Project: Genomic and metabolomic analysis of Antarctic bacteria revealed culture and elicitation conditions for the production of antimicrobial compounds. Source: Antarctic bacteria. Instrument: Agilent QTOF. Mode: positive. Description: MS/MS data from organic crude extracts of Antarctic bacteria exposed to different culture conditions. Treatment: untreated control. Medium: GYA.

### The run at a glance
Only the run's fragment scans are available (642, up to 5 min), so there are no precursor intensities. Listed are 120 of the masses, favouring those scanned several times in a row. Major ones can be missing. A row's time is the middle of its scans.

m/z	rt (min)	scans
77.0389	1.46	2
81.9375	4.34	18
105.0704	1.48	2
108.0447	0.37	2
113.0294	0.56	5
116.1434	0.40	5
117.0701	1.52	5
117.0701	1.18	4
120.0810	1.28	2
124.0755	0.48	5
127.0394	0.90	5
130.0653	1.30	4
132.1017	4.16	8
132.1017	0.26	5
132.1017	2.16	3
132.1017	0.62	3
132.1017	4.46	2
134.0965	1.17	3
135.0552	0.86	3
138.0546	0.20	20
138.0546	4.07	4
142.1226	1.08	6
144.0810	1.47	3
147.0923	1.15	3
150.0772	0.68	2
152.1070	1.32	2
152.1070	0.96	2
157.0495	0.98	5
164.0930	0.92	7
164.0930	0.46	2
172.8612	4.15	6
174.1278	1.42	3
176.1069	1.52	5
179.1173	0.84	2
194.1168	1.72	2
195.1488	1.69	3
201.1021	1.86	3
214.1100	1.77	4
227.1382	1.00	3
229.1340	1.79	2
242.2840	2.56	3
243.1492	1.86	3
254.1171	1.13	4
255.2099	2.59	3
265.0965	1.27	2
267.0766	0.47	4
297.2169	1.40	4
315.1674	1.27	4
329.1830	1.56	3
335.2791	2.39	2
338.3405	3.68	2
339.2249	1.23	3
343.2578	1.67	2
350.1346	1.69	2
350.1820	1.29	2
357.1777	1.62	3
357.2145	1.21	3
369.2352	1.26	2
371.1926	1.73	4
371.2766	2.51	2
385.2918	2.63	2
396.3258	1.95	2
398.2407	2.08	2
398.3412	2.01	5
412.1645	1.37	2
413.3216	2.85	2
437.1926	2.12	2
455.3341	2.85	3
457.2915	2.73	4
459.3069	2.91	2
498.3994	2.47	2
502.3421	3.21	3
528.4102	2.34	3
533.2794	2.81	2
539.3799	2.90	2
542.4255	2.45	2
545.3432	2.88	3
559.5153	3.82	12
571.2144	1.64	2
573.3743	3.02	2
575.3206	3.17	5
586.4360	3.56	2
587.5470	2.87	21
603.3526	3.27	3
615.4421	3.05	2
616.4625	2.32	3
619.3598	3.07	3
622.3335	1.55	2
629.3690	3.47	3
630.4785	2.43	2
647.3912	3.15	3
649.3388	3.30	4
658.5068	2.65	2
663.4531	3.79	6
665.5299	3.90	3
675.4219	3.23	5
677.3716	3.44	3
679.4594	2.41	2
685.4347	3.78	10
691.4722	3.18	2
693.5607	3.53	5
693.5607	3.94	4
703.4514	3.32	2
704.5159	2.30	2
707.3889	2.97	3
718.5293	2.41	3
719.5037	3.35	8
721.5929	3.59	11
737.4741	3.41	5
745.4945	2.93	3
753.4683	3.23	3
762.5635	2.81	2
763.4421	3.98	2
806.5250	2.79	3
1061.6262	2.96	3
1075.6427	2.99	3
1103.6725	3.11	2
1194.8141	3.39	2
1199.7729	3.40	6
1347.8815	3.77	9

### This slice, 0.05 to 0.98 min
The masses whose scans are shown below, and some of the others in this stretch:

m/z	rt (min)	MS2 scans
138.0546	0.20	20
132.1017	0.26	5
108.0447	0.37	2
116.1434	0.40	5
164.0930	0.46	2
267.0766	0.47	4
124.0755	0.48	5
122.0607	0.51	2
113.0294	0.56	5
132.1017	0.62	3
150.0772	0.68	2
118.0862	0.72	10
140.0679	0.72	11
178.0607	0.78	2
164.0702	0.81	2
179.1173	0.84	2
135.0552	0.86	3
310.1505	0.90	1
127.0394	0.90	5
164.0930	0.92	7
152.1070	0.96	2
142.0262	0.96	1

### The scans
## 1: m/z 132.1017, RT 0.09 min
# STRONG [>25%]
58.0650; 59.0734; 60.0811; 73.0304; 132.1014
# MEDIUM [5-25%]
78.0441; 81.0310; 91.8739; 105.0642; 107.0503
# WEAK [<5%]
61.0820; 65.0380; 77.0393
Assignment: Ion formula C6H14NO2+; adduct and structure open. Class: Organonitrogen compounds.
Possible structures for C6H13NO2 [M+H]+ (probability):
0.44 Beta-alanine betaine, C[N+](C)(C)CCC(=O)[O-]
0.56 something else
Annotated peaks:
58.0650 C3H8N+ (loss of C3H6O2)
60.0811 C3H10N+ (loss of C3H4O2)
65.0380 C5H5+
132.1014 C6H14NO2+ precursor

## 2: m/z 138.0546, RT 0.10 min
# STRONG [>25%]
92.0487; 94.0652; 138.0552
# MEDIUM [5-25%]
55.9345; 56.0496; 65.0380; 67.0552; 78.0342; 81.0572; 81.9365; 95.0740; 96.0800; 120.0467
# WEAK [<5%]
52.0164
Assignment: Ion formula C7H8NO2+; adduct and structure open. Class: Pyridines and derivatives.
Annotated peaks:
52.0164 C3H2N+ (loss of C4H6O2)
56.0496 C3H6N+ (loss of C4H2O2)
65.0380 C5H5+ (loss of C2H3NO2)
67.0552 C5H7+ (loss of C2HNO2)
78.0342 C5H4N+ (loss of C2H4O2)
92.0487 C6H6N+ (loss of CH2O2)
94.0652 C6H8N+ (loss of CO2)
138.0552 C7H8NO2+ precursor

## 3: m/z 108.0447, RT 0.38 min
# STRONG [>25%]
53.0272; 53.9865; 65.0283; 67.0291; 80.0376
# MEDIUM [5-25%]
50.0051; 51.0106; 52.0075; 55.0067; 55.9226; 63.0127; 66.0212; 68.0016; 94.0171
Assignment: Tentative composition C6H6NO+. This scan alone may not settle the call. Some main peaks are unassigned, so the spectrum may be mixed.

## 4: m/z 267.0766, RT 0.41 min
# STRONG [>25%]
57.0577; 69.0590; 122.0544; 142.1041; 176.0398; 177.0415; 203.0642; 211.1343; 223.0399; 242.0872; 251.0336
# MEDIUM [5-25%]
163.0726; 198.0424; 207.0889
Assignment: Tentative composition C10H16N2NaO3S+. This scan alone may not settle the call. Some main peaks are unassigned, so the spectrum may be mixed.

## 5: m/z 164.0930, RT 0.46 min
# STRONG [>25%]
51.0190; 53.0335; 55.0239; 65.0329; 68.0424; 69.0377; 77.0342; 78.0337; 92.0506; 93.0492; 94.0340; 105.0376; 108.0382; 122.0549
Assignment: Ion formula C7H10N5+; adduct and structure open. This scan alone may not settle the call. Some main peaks are unassigned, so the spectrum may be mixed.

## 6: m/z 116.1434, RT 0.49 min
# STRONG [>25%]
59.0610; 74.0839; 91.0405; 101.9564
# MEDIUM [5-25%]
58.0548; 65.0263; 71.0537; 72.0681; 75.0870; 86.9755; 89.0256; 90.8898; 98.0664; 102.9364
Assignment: Tentative composition C7H18N+. This scan alone may not settle the call. Some main peaks are unassigned, so the spectrum may be mixed.

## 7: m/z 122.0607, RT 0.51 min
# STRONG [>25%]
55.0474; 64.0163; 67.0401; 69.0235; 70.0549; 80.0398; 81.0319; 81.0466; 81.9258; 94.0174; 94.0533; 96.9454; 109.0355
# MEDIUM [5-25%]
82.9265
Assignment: Ion formula C7H8NO+; adduct and structure open. This scan alone may not settle the call.

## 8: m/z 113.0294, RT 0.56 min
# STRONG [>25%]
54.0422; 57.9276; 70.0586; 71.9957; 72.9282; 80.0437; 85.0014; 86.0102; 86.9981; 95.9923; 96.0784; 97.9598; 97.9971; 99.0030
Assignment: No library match. Formula: undetermined.

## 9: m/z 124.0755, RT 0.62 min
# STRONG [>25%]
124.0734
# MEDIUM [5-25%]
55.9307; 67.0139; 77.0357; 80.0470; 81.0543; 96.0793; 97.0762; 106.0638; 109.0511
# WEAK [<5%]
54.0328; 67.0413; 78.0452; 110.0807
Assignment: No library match. Formula: undetermined. Fragments with one fitting formula: 54.0328 C3H4N+.

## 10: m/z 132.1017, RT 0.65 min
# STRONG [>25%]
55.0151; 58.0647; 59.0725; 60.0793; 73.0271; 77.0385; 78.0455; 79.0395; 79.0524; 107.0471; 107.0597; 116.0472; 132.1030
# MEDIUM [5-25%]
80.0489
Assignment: Ion formula C6H14NO2+; adduct and structure open.
Possible structures (probability):
0.18 (2-hydroxy-3-oxopropyl)-trimethylazanium, C[N+](C)(C)CC(O)C=O as [M]+
0.14 Beta-alanine betaine, C[N+](C)(C)CCC(=O)[O-] as [M+H]+
0.68 something else
Annotated peaks:
58.0647 C3H8N+ (loss of C3H6O2)
60.0793 C3H10N+ (loss of C3H4O2)
73.0271 C3H5O2+ (loss of C3H9N)
79.0524 C6H7+ (loss of 2 H2O + NH3)
80.0489 C5H6N+
132.1030 C6H14NO2+ precursor

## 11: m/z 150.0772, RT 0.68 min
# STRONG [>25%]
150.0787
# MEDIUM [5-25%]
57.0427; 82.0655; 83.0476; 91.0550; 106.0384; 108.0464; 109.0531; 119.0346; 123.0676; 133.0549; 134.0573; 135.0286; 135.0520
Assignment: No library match. Formula: undetermined. Mass differences fit HCN to 123.0676, CH5N to 119.0346. Fragments with one fitting formula: 82.0655 C5H8N+.

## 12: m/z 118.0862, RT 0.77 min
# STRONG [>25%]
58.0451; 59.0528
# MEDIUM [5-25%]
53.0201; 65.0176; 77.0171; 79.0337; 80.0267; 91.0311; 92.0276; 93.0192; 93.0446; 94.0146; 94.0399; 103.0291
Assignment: Tentative composition C5H12NO2+. This scan alone may not settle the call. Some main peaks are unassigned, so the spectrum may be mixed.

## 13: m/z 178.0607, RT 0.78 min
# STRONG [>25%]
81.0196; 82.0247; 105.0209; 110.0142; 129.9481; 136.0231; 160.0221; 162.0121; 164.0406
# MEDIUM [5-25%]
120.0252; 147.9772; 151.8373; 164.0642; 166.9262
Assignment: Tentative composition C8H8N3O2+. This scan alone may not settle the call.

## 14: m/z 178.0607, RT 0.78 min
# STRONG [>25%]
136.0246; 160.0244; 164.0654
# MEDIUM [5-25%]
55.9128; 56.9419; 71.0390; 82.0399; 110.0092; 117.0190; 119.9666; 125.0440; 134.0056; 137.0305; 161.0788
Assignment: Tentative composition C8H8N3O2+. This scan alone may not settle the call. Some main peaks are unassigned, so the spectrum may be mixed.

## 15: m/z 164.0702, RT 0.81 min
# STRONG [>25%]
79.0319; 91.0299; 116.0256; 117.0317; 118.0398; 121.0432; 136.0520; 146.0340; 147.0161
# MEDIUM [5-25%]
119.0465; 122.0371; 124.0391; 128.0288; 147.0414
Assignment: Tentative composition C9H10NO2+.

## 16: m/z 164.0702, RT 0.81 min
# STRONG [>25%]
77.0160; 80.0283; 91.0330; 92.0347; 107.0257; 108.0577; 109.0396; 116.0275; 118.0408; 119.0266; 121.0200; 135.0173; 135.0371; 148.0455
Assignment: Tentative composition C9H10NO2+. This scan alone may not settle the call. Some main peaks are unassigned, so the spectrum may be mixed.

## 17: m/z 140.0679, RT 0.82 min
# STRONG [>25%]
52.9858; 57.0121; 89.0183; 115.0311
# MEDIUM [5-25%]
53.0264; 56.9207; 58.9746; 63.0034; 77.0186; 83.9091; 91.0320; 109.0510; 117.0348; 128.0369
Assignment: Tentative composition C5H11NNaO2+. This scan alone may not settle the call. Some main peaks are unassigned, so the spectrum may be mixed.

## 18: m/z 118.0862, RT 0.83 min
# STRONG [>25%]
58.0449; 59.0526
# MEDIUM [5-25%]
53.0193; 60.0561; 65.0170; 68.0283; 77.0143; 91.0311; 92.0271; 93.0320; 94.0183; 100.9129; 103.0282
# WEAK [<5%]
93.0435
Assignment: Tentative composition C5H12NO2+. This scan alone may not settle the call. Some main peaks are unassigned, so the spectrum may be mixed.

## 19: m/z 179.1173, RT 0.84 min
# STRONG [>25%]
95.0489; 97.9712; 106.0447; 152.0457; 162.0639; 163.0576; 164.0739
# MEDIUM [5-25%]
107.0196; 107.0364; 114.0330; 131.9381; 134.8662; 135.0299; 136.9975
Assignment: Tentative composition C10H15N2O+. This ion alone may not settle the call.

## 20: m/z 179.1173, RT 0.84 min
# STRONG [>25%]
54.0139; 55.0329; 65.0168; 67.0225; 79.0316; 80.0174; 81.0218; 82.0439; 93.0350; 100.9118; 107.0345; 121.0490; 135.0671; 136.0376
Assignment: Tentative composition C10H15N2O+. This ion alone may not settle the call. Some main peaks are unassigned, so the spectrum may be mixed.

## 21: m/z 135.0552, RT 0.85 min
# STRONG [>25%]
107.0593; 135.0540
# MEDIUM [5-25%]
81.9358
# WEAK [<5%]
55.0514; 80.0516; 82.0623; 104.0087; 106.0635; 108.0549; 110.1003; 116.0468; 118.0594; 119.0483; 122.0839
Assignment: Ion C7H7N2O+, likely [M+H]+ of C7H6N2O; structure open.

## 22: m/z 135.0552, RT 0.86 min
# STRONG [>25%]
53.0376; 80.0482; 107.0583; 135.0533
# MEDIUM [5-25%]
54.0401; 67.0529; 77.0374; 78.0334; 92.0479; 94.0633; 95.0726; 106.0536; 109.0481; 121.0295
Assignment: Ion C7H7N2O+, likely [M+H]+ of C7H6N2O; structure open.
Annotated peaks:
53.0376 C4H5+ (loss of C3H2N2O)
67.0529 C5H7+ (loss of C2N2O)
77.0374 C6H5+ (loss of CH2N2O)
78.0334 C5H4N+ (loss of C2H3NO)
80.0482 C5H6N+ (loss of C2HNO)
92.0479 C6H6N+ (loss of HNCO)
135.0533 C7H7N2O+ precursor

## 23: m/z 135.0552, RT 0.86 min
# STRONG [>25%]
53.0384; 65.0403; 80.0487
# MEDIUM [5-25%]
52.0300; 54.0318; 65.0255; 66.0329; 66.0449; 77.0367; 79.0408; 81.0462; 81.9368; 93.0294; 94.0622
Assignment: Tentative composition C7H7N2O+.
Possible structures for C7H6N2O [M+H]+ (probability):
0.21 1,4-dihydrocyclopenta[b]pyrazin-5-one, O=c1ccc2[nH]cc[nH]c1=2
0.06 1,5-dihydrobenzimidazol-4-one, O=C1CC=Cc2[nH]cnc21
0.73 something else
Annotated peaks:
53.0384 C4H5+ (loss of C3H2N2O)
66.0329 C4H4N+ (loss of C3H3NO)
80.0487 C5H6N+ (loss of C2HNO)

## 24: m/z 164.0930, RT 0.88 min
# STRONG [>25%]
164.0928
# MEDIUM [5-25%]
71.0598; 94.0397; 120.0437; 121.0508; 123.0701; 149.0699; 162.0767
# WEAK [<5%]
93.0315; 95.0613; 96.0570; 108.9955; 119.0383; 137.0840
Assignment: Level 3: C7H9N5 | [M+H]+ | 6-dimethylaminopurine or isomer | CN(C)c1ncnc2[nH]cnc12.
Annotated peaks:
71.0598 C3H7N2+ (loss of C4H3N3)
94.0397 C4H4N3+ (loss of C3H6N2)
121.0508 C5H5N4+ (loss of C2H5N)
164.0928 C7H10N5+ precursor

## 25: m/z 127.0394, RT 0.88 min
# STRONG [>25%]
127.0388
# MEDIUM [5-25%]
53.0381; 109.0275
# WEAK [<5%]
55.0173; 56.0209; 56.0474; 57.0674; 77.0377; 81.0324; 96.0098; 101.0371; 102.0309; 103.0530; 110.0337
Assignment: Ion formula C6H7O3+; adduct and structure open.
Annotated peaks:
53.0381 C4H5+ (loss of C2H2O3)
55.0173 C3H3O+ (loss of C3H4O2)
81.0324 C5H5O+ (loss of CH2O2)
109.0275 C6H5O2+ (loss of H2O)
127.0388 C6H7O3+ precursor

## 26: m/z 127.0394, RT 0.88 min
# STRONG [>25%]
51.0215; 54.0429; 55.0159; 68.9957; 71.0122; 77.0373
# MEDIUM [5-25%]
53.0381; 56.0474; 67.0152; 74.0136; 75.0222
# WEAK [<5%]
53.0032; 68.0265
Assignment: Tentative composition C6H7O3+. This scan alone may not settle the call.

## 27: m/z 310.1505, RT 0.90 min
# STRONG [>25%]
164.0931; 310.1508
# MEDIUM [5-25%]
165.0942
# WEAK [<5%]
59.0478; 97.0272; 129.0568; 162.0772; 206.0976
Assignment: Tentative composition C13H20N5O4+. This scan alone may not settle the call.
Annotated peaks:
164.0931 C7H10N5+
310.1508 C13H20N5O4+ precursor

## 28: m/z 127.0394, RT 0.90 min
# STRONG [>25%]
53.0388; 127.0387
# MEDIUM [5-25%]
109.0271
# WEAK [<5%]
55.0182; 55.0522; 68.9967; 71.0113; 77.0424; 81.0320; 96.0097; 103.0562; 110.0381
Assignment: Ion formula C6H7O3+; adduct and structure open. This scan alone may not settle the call.
Annotated peaks:
53.0388 C4H5+ (loss of C2H2O3)
55.0182 C3H3O+ (loss of C3H4O2)
71.0113 C3H3O2+ (loss of C3H4O)
81.0320 C5H5O+ (loss of CH2O2)
109.0271 C6H5O2+ (loss of H2O)
127.0387 C6H7O3+ precursor

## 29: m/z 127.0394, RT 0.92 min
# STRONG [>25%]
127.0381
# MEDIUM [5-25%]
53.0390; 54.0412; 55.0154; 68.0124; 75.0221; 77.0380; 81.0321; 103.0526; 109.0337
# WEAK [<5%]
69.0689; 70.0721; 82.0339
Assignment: Ion formula C6H7O3+; adduct and structure open.

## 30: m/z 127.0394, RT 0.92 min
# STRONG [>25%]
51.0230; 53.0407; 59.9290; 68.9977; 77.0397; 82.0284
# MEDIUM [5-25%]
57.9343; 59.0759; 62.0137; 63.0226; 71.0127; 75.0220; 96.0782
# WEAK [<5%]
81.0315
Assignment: Tentative composition C6H7O3+. This scan alone may not settle the call.

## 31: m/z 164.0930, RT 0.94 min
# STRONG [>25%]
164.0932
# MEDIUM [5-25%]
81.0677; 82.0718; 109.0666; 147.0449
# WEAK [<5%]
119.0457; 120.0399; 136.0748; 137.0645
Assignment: Ion formula C7H10N5+; adduct and structure open. This scan alone may not settle the call.

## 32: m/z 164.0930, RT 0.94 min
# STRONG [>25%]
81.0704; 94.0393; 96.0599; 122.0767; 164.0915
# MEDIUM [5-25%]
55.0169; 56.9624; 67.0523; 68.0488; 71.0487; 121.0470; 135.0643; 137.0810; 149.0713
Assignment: Ion formula C7H10N5+; adduct and structure open. This scan alone may not settle the call.

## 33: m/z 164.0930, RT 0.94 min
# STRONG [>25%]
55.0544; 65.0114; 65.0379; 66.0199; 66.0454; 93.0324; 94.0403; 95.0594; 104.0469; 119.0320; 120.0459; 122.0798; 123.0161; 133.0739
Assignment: [M+H]+ of C7H9N5; best candidate, uncertain: 6-dimethylaminopurine, CN(C)c1ncnc2nc[nH]c12. Some main peaks are unassigned, so the spectrum may be mixed.

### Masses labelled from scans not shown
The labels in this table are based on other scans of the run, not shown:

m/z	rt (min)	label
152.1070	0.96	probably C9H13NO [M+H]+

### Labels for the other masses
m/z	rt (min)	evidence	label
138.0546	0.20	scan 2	C7H8NO2+
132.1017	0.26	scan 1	C6H14NO2+
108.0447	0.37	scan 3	tentatively C6H6NO+ (the spectrum may be mixed)
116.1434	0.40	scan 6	tentatively C7H18N+ (the spectrum may be mixed)
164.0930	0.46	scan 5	probably C7H10N5+ (the spectrum may be mixed)
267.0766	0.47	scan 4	tentatively C10H16N2NaO3S+ (the spectrum may be mixed)
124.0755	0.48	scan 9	unknown
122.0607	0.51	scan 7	probably C7H8NO+
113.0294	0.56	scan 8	unknown
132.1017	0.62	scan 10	C6H14NO2+
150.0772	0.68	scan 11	unknown
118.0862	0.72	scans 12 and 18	tentatively C5H12NO2+ (the spectrum may be mixed)
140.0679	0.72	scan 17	tentatively C5H11NNaO2+ (the spectrum may be mixed)
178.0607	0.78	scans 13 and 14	tentatively C8H8N3O2+
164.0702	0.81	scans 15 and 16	tentatively C9H10NO2+
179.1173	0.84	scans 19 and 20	tentatively C10H15N2O+
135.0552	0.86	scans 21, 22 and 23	probably C7H6N2O [M+H]+
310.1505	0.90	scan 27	tentatively C13H20N5O4+
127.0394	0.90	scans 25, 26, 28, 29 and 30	C6H7O3+
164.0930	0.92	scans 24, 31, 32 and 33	tentatively 6-dimethylaminopurine or an isomer, C7H9N5 [M+H]+
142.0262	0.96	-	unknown